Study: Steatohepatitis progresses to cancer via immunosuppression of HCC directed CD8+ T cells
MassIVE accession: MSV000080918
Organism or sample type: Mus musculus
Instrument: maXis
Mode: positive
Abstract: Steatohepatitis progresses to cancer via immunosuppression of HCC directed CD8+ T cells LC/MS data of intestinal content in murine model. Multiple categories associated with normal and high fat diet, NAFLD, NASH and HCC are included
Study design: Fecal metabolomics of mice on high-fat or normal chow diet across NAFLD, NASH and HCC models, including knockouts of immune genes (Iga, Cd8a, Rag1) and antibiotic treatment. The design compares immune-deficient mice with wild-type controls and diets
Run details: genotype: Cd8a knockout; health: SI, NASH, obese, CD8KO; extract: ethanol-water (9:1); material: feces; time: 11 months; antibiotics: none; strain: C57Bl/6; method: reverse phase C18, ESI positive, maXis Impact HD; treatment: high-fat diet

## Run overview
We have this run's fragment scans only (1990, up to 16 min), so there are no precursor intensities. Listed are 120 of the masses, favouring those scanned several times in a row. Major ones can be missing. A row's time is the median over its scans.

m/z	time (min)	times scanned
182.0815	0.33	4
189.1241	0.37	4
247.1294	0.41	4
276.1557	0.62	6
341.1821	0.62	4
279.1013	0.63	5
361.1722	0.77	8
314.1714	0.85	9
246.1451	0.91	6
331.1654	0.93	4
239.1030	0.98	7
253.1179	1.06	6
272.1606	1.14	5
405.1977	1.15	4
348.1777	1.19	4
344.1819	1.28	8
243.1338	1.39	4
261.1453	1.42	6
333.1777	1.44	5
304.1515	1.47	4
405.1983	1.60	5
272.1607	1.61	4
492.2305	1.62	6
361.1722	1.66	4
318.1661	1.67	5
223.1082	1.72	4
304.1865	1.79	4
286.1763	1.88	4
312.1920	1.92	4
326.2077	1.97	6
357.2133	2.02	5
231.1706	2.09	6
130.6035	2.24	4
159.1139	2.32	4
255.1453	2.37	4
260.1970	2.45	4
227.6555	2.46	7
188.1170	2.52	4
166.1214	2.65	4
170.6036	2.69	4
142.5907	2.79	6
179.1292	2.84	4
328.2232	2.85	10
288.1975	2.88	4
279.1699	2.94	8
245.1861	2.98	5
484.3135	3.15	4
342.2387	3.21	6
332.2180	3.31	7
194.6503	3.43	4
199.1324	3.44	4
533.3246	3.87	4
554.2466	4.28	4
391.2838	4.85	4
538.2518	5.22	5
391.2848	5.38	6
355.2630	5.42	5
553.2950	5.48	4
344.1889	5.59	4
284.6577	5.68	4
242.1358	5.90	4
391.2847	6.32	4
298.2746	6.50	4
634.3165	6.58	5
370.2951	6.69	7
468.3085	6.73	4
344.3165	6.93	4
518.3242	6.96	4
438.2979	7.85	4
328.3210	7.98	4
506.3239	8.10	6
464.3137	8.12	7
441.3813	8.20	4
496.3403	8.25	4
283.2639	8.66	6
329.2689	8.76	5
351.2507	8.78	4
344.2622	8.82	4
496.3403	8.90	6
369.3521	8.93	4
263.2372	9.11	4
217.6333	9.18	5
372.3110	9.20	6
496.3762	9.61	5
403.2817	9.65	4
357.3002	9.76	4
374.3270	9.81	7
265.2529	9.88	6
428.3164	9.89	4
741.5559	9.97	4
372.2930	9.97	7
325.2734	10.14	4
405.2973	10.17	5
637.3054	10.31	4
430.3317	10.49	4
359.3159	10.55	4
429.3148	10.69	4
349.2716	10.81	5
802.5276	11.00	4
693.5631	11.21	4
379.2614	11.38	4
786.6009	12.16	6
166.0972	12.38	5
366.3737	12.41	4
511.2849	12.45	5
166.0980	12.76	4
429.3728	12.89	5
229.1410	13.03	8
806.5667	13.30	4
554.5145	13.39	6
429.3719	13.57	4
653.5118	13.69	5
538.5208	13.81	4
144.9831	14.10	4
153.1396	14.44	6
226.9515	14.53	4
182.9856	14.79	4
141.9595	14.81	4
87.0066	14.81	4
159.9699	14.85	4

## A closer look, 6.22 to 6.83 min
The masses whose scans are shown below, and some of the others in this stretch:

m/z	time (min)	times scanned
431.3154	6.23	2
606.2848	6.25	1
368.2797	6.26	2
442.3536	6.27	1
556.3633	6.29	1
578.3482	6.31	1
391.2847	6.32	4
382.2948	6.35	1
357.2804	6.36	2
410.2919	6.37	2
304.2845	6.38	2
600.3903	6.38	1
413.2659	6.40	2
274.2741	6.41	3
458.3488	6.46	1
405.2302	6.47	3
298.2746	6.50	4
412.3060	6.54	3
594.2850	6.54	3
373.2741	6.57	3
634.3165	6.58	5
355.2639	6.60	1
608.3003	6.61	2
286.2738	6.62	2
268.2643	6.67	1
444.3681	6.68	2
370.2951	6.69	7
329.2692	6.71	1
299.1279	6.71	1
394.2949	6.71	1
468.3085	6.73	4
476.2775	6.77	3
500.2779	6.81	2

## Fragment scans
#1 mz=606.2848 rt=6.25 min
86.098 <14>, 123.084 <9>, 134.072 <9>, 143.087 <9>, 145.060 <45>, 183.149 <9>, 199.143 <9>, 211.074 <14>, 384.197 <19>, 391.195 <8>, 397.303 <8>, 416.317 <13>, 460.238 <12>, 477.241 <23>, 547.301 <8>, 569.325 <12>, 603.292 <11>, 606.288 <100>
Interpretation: Losses from the precursor: C5H7NO3 to 477.241. Low-mass fragments fit 143.087 C11H11+.

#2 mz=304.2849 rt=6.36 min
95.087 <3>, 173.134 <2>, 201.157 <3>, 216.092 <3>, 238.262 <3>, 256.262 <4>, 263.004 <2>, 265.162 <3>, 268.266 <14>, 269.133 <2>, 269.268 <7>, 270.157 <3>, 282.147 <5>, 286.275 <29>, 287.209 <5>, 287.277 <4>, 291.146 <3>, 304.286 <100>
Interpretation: Composition C17H38NO3+; not identified further.
Peaks:
- m/z 268.266 C17H34NO+ (2 H2O lost)
- m/z 286.275 C17H36NO2+ (H2O lost)
- m/z 304.286 precursor

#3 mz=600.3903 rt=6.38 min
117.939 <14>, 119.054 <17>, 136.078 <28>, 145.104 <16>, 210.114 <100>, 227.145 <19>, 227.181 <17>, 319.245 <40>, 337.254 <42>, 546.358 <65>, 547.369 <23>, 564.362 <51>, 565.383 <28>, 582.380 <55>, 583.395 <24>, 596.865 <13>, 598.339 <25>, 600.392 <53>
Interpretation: Composition C35H54NO7+; not identified further. Likely class: Steroids and steroid derivatives.
Peaks:
- m/z 210.114 C11H16NO3+
- m/z 227.145 C16H19O+
- m/z 227.181 C17H23+
- m/z 337.254 C24H33O+
- m/z 546.358 C35H48NO4+ (3 H2O lost)
- m/z 547.369 C35H49NO4+•
- m/z 582.380 C35H52NO6+ (H2O lost)
- m/z 600.392 precursor
Structure candidates for C35H53NO7 [M+H]+, most likely first:
- COC(=O)C(Cc1ccc(OC)cc1)NC(=O)CCC(C)C1CCC2C3C(O)CC4CC(O)CCC4(C)C3CC(O)C12C: 22%
- none of these: 78%

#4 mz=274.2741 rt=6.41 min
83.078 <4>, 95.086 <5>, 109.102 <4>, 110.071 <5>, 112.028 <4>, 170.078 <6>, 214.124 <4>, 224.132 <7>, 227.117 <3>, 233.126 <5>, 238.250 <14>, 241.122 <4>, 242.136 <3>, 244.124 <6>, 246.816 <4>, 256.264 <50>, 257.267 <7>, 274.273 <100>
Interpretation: Composition C16H36NO2+; not identified further.
Peaks:
- m/z 95.086 C7H11+
- m/z 109.102 C8H13+
- m/z 256.264 C16H34NO+ (H2O lost)
- m/z 274.273 precursor

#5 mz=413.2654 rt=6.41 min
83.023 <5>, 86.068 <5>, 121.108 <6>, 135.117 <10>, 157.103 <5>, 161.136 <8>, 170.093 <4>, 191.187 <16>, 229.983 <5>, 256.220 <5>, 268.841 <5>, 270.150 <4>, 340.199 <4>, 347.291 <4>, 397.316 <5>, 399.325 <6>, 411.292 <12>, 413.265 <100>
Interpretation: Tentative composition C24H38NaO4+. A better scan would help confirm this.

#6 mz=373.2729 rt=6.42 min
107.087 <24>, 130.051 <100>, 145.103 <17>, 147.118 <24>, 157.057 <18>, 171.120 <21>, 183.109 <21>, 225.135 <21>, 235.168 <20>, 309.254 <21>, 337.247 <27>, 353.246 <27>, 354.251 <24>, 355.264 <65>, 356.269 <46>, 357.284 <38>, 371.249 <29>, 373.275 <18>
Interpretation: Losses from the precursor: H2O to 355.264. Low-mass fragments fit 147.118 C11H15+, 145.103 C11H13+.

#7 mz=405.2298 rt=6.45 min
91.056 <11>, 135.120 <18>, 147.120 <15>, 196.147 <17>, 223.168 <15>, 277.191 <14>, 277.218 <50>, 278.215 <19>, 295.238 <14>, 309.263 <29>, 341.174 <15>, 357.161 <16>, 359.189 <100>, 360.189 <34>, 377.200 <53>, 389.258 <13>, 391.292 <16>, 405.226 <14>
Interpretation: Losses from the precursor: C2H4 to 377.200, C2H6O to 359.189.

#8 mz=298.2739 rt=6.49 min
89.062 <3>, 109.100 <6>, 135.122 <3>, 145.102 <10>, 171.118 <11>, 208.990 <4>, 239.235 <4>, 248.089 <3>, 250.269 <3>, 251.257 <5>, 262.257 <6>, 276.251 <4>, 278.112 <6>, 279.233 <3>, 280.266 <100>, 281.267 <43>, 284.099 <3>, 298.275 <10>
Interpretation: Tentative composition C18H36NO2+.

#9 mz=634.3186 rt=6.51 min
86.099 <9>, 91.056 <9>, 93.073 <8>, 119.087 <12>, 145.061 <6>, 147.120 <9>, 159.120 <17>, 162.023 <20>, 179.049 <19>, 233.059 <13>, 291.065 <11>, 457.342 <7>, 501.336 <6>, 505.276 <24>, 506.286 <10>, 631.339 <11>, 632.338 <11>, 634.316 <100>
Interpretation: Losses from the precursor: C5H7NO3 to 505.276. Low-mass fragments fit 145.061 C5H9N2O3+.

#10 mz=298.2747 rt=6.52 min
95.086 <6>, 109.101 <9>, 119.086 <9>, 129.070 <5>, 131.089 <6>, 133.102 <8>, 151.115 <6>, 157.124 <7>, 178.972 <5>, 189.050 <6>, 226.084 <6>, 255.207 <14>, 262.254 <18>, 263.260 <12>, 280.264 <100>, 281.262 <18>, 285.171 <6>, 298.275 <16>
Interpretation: Composition C18H36NO2+; not identified further.
Peaks:
- m/z 95.086 C7H11+
- m/z 109.101 C8H13+ (C10H23NO2 lost)
- m/z 119.086 C9H11+
- m/z 133.102 C10H13+
- m/z 157.124 C9H17O2+ (C9H19N lost)
- m/z 262.254 C18H32N+ (2 H2O lost)
- m/z 280.264 C18H34NO+ (H2O lost)
- m/z 298.275 precursor

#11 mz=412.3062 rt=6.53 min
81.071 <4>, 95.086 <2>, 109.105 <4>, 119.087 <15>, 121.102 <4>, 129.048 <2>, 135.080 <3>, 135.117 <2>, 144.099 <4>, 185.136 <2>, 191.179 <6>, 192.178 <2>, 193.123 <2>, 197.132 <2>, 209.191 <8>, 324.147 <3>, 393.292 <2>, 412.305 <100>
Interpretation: Tentative composition C23H42NO5+.

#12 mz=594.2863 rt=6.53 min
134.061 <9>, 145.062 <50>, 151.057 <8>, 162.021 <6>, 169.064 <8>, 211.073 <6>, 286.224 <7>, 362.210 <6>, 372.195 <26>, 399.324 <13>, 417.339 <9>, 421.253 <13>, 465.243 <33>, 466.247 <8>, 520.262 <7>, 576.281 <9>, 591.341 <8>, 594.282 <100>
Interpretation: Losses from the precursor: C5H7NO3 to 465.243. Low-mass fragments fit 145.062 C5H9N2O3+.

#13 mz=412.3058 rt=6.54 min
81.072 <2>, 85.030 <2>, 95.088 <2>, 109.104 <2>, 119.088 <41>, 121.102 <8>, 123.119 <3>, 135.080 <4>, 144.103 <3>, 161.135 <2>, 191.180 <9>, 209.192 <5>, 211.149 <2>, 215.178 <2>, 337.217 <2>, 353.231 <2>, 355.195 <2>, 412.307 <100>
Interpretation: Tentative composition C23H42NO5+.

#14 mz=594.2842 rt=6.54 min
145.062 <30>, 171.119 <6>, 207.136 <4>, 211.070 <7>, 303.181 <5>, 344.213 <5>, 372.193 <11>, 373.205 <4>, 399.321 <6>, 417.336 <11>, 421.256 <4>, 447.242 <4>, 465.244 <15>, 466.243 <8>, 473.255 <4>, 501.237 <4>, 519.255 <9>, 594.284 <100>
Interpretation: Losses from the precursor: C2H5NO2 to 519.255, C5H7NO3 to 465.244.

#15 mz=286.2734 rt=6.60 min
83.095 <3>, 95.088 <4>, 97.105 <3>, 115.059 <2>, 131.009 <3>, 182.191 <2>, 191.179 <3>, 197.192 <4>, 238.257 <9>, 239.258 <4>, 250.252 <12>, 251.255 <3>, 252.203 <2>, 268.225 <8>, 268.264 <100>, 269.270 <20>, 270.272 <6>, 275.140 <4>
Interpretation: Likely formula C17H35NO2 ([M+H]+, ion C17H36NO2+). A better scan would help confirm this.
Peaks:
- m/z 268.264 C17H34NO+ (H2O lost)

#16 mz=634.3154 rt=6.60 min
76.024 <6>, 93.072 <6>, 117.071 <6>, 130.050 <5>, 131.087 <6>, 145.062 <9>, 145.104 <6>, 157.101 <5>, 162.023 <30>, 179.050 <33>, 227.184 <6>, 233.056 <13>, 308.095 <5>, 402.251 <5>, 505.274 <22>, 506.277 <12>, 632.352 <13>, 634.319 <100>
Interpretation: Tentative composition C32H48N3O8S+. Likely class: Carboxylic acids and derivatives.
Peaks:
- m/z 117.071 C9H9+
- m/z 130.050 C5H8NO3+
- m/z 131.087 C10H11+
- m/z 145.062 C5H9N2O3+
- m/z 157.101 C12H13+
- m/z 162.023 C5H8NO3S+
- m/z 227.184 C14H27S+
- m/z 233.056 C11H9N2O4+
- m/z 308.095 C15H18NO4S+
- m/z 402.251 C20H36NO7+
- m/z 505.274 C27H41N2O5S+ (C5H7NO3 lost)
- m/z 634.319 precursor
Structure candidates for C32H49N3O9S [M+H-H2O]+, most likely first:
- CCCCCCCc1ccc(CC=CC(SCC(NC(=O)CCC(N)C(=O)O)C(=O)NCC(=O)O)C(O)CCCC(=O)O)cc1: 7%
- CCCCCCCc1ccccc1CC=CC(SCC(NC(=O)CCC(N)C(=O)O)C(=O)NCC(=O)O)C(O)CCCC(=O)O: 5%
- none of these: 88%

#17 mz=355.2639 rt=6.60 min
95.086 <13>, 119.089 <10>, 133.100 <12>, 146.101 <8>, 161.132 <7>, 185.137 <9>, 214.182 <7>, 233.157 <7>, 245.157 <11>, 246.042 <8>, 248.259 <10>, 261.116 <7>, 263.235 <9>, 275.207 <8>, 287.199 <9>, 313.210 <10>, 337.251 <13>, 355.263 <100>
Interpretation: Tentative composition C24H35O2+.

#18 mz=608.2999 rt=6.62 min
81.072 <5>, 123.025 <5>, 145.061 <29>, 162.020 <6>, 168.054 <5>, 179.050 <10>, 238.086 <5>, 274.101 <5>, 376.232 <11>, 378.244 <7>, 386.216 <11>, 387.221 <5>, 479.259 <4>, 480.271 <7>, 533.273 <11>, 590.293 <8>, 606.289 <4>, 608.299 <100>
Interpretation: Tentatively LTC4, CCCCCC=CCC=CC=CC=CC(SCC(NC(=O)CCC(N)C(=O)O)C(=O)NCC(=O)O)C(O)CCCC(=O)O or a related isomer (C30H47N3O9S, [M+H-H2O]+).
Peaks:
- m/z 145.061 C5H9N2O3+
- m/z 168.054 C7H8N2O3+•
- m/z 274.101 C14H16N3OS+
- m/z 376.232 C22H34NO2S+
- m/z 386.216 C23H32NO2S+
- m/z 479.259 C25H39N2O5S+ (C5H7NO3 lost)
- m/z 533.273 C28H41N2O6S+ (C2H5NO2 lost)
- m/z 590.293 C30H44N3O7S+ (H2O lost)
- m/z 608.299 precursor
Structure candidates for C30H47N3O9S [M+H-H2O]+, most likely first:
- LTC4, CCCCCC=CCC=CC=CC=CC(SCC(NC(=O)CCC(N)C(=O)O)C(=O)NCC(=O)O)C(O)CCCC(=O)O: 10%
- none of these: 90%

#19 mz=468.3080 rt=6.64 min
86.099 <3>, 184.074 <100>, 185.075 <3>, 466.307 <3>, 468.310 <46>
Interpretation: Composition C22H47NO7P+; not identified further.
Peaks:
- m/z 184.074 C5H15NO4P+
- m/z 468.310 precursor

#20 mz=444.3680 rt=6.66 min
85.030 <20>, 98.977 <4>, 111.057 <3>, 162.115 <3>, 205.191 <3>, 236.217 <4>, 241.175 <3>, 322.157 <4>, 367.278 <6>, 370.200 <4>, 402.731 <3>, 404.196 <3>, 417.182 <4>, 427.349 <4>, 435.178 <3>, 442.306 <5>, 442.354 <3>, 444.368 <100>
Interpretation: Composition C25H50NO5+; not identified further. A better scan would help confirm this.

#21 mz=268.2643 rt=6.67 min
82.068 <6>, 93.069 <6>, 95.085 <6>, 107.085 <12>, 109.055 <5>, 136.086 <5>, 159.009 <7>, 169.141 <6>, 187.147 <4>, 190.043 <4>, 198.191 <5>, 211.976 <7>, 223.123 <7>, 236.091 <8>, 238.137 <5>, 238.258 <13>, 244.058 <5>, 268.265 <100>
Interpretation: Tentative composition C17H34NO+. A better scan would help confirm this.

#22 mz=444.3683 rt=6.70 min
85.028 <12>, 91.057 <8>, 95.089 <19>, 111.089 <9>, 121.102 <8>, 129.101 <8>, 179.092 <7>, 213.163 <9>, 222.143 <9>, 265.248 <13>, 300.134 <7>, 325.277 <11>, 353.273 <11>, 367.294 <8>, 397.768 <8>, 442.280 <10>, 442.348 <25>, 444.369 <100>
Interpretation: Lipid: CAR 18:0;O (C25H49NO5, [M+H]+).
Peaks:
- m/z 121.102 C9H13+
- m/z 179.092 C7H15O5+
- m/z 325.277 C23H35N+•
- m/z 444.369 precursor

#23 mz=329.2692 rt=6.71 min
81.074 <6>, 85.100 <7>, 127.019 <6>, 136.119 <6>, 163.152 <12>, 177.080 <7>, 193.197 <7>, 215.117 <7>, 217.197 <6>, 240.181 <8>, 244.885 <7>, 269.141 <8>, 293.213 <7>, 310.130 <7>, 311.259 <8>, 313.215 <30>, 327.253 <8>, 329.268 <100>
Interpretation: Tentative composition C19H37O4+.

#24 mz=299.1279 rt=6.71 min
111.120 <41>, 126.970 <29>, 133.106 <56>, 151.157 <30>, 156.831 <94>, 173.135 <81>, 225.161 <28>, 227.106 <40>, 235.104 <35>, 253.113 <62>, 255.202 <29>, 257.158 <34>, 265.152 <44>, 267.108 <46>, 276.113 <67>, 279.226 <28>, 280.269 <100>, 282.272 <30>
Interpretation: Not annotated.

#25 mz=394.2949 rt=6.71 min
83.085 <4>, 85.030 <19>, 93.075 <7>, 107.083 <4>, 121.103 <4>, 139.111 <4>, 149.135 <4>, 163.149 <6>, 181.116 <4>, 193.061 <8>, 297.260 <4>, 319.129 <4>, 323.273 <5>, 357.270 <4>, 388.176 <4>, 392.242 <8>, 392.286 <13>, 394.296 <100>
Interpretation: Tentative composition C23H40NO4+.

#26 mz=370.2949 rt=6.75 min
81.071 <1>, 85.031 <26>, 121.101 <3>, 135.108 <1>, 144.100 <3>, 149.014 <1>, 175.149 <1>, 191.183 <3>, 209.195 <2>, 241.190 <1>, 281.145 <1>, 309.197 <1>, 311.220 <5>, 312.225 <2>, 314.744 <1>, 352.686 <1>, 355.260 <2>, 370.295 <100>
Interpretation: Composition C21H40NO4+; not identified further. A better scan would help confirm this.

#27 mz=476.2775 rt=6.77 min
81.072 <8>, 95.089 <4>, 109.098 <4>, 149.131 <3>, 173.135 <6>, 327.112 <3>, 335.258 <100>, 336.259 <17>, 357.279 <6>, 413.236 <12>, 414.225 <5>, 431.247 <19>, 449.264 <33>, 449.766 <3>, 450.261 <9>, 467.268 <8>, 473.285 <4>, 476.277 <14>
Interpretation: LPE 18:3, C23H42NO7P, [M+H]+; lysophosphatidylethanolamine by its class-specific fragments.
Peaks:
- m/z 335.258 C21H35O3+ (C2H8NO4P lost)
- m/z 413.236 C21H36NO5P+•
- m/z 431.247 C21H38NO6P+•
- m/z 450.261 C21H41NO7P+ (C2H2 lost)
- m/z 476.277 precursor

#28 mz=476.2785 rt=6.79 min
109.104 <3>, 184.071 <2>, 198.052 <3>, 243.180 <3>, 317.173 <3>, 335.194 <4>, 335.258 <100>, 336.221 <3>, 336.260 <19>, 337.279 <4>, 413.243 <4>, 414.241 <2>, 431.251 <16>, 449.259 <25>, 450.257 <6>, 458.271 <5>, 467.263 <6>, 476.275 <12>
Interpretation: [M+H]+ of LPE 18:3, C23H42NO7P (rule-based lipid annotation).
Peaks:
- m/z 335.258 C21H35O3+ (C2H8NO4P lost)
- m/z 476.275 precursor

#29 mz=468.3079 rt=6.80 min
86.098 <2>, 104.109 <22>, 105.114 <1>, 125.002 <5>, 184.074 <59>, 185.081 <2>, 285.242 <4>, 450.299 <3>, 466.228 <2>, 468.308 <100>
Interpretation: LPC 14:0, C22H46NO7P, [M+H]+ (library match). The spectrum gives chain length, not branching or attachment site.
Peaks:
- m/z 184.074 C5H15NO4P+
- m/z 450.299 C22H45NO6P+ (H2O lost)
- m/z 468.308 precursor

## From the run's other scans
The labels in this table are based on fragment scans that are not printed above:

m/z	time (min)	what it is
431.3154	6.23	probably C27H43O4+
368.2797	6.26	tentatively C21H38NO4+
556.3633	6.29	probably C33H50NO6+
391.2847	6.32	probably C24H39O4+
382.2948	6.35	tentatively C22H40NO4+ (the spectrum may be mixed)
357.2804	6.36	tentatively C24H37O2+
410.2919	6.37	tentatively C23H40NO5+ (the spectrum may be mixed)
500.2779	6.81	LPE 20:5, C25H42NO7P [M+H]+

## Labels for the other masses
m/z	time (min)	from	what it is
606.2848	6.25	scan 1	unassigned
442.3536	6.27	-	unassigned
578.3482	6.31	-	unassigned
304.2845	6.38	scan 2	C17H38NO3+
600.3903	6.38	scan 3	C35H54NO7+
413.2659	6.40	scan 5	tentatively C24H38NaO4+
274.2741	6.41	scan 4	C16H36NO2+
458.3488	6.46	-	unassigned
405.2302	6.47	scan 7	unassigned
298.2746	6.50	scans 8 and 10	tentatively C18H36NO2+
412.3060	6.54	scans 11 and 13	tentatively C23H42NO5+
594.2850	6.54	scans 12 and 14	unassigned
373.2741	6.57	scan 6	unassigned
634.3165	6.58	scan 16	tentatively C32H48N3O8S+
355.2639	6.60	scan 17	tentatively C24H35O2+
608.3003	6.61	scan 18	tentatively LTC4 or an isomer, C30H47N3O9S [M+H-H2O]+
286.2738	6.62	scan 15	probably C17H35NO2 [M+H]+
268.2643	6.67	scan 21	tentatively C17H34NO+
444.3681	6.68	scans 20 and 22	CAR 18:0;O, C25H49NO5 [M+H]+
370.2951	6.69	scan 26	probably C21H40NO4+
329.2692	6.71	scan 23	tentatively C19H37O4+
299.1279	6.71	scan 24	unassigned
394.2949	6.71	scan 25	tentatively C23H40NO4+
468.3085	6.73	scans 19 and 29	putatively LPC 14:0, C22H46NO7P [M+H]+
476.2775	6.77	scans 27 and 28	LPE 18:3, C23H42NO7P [M+H]+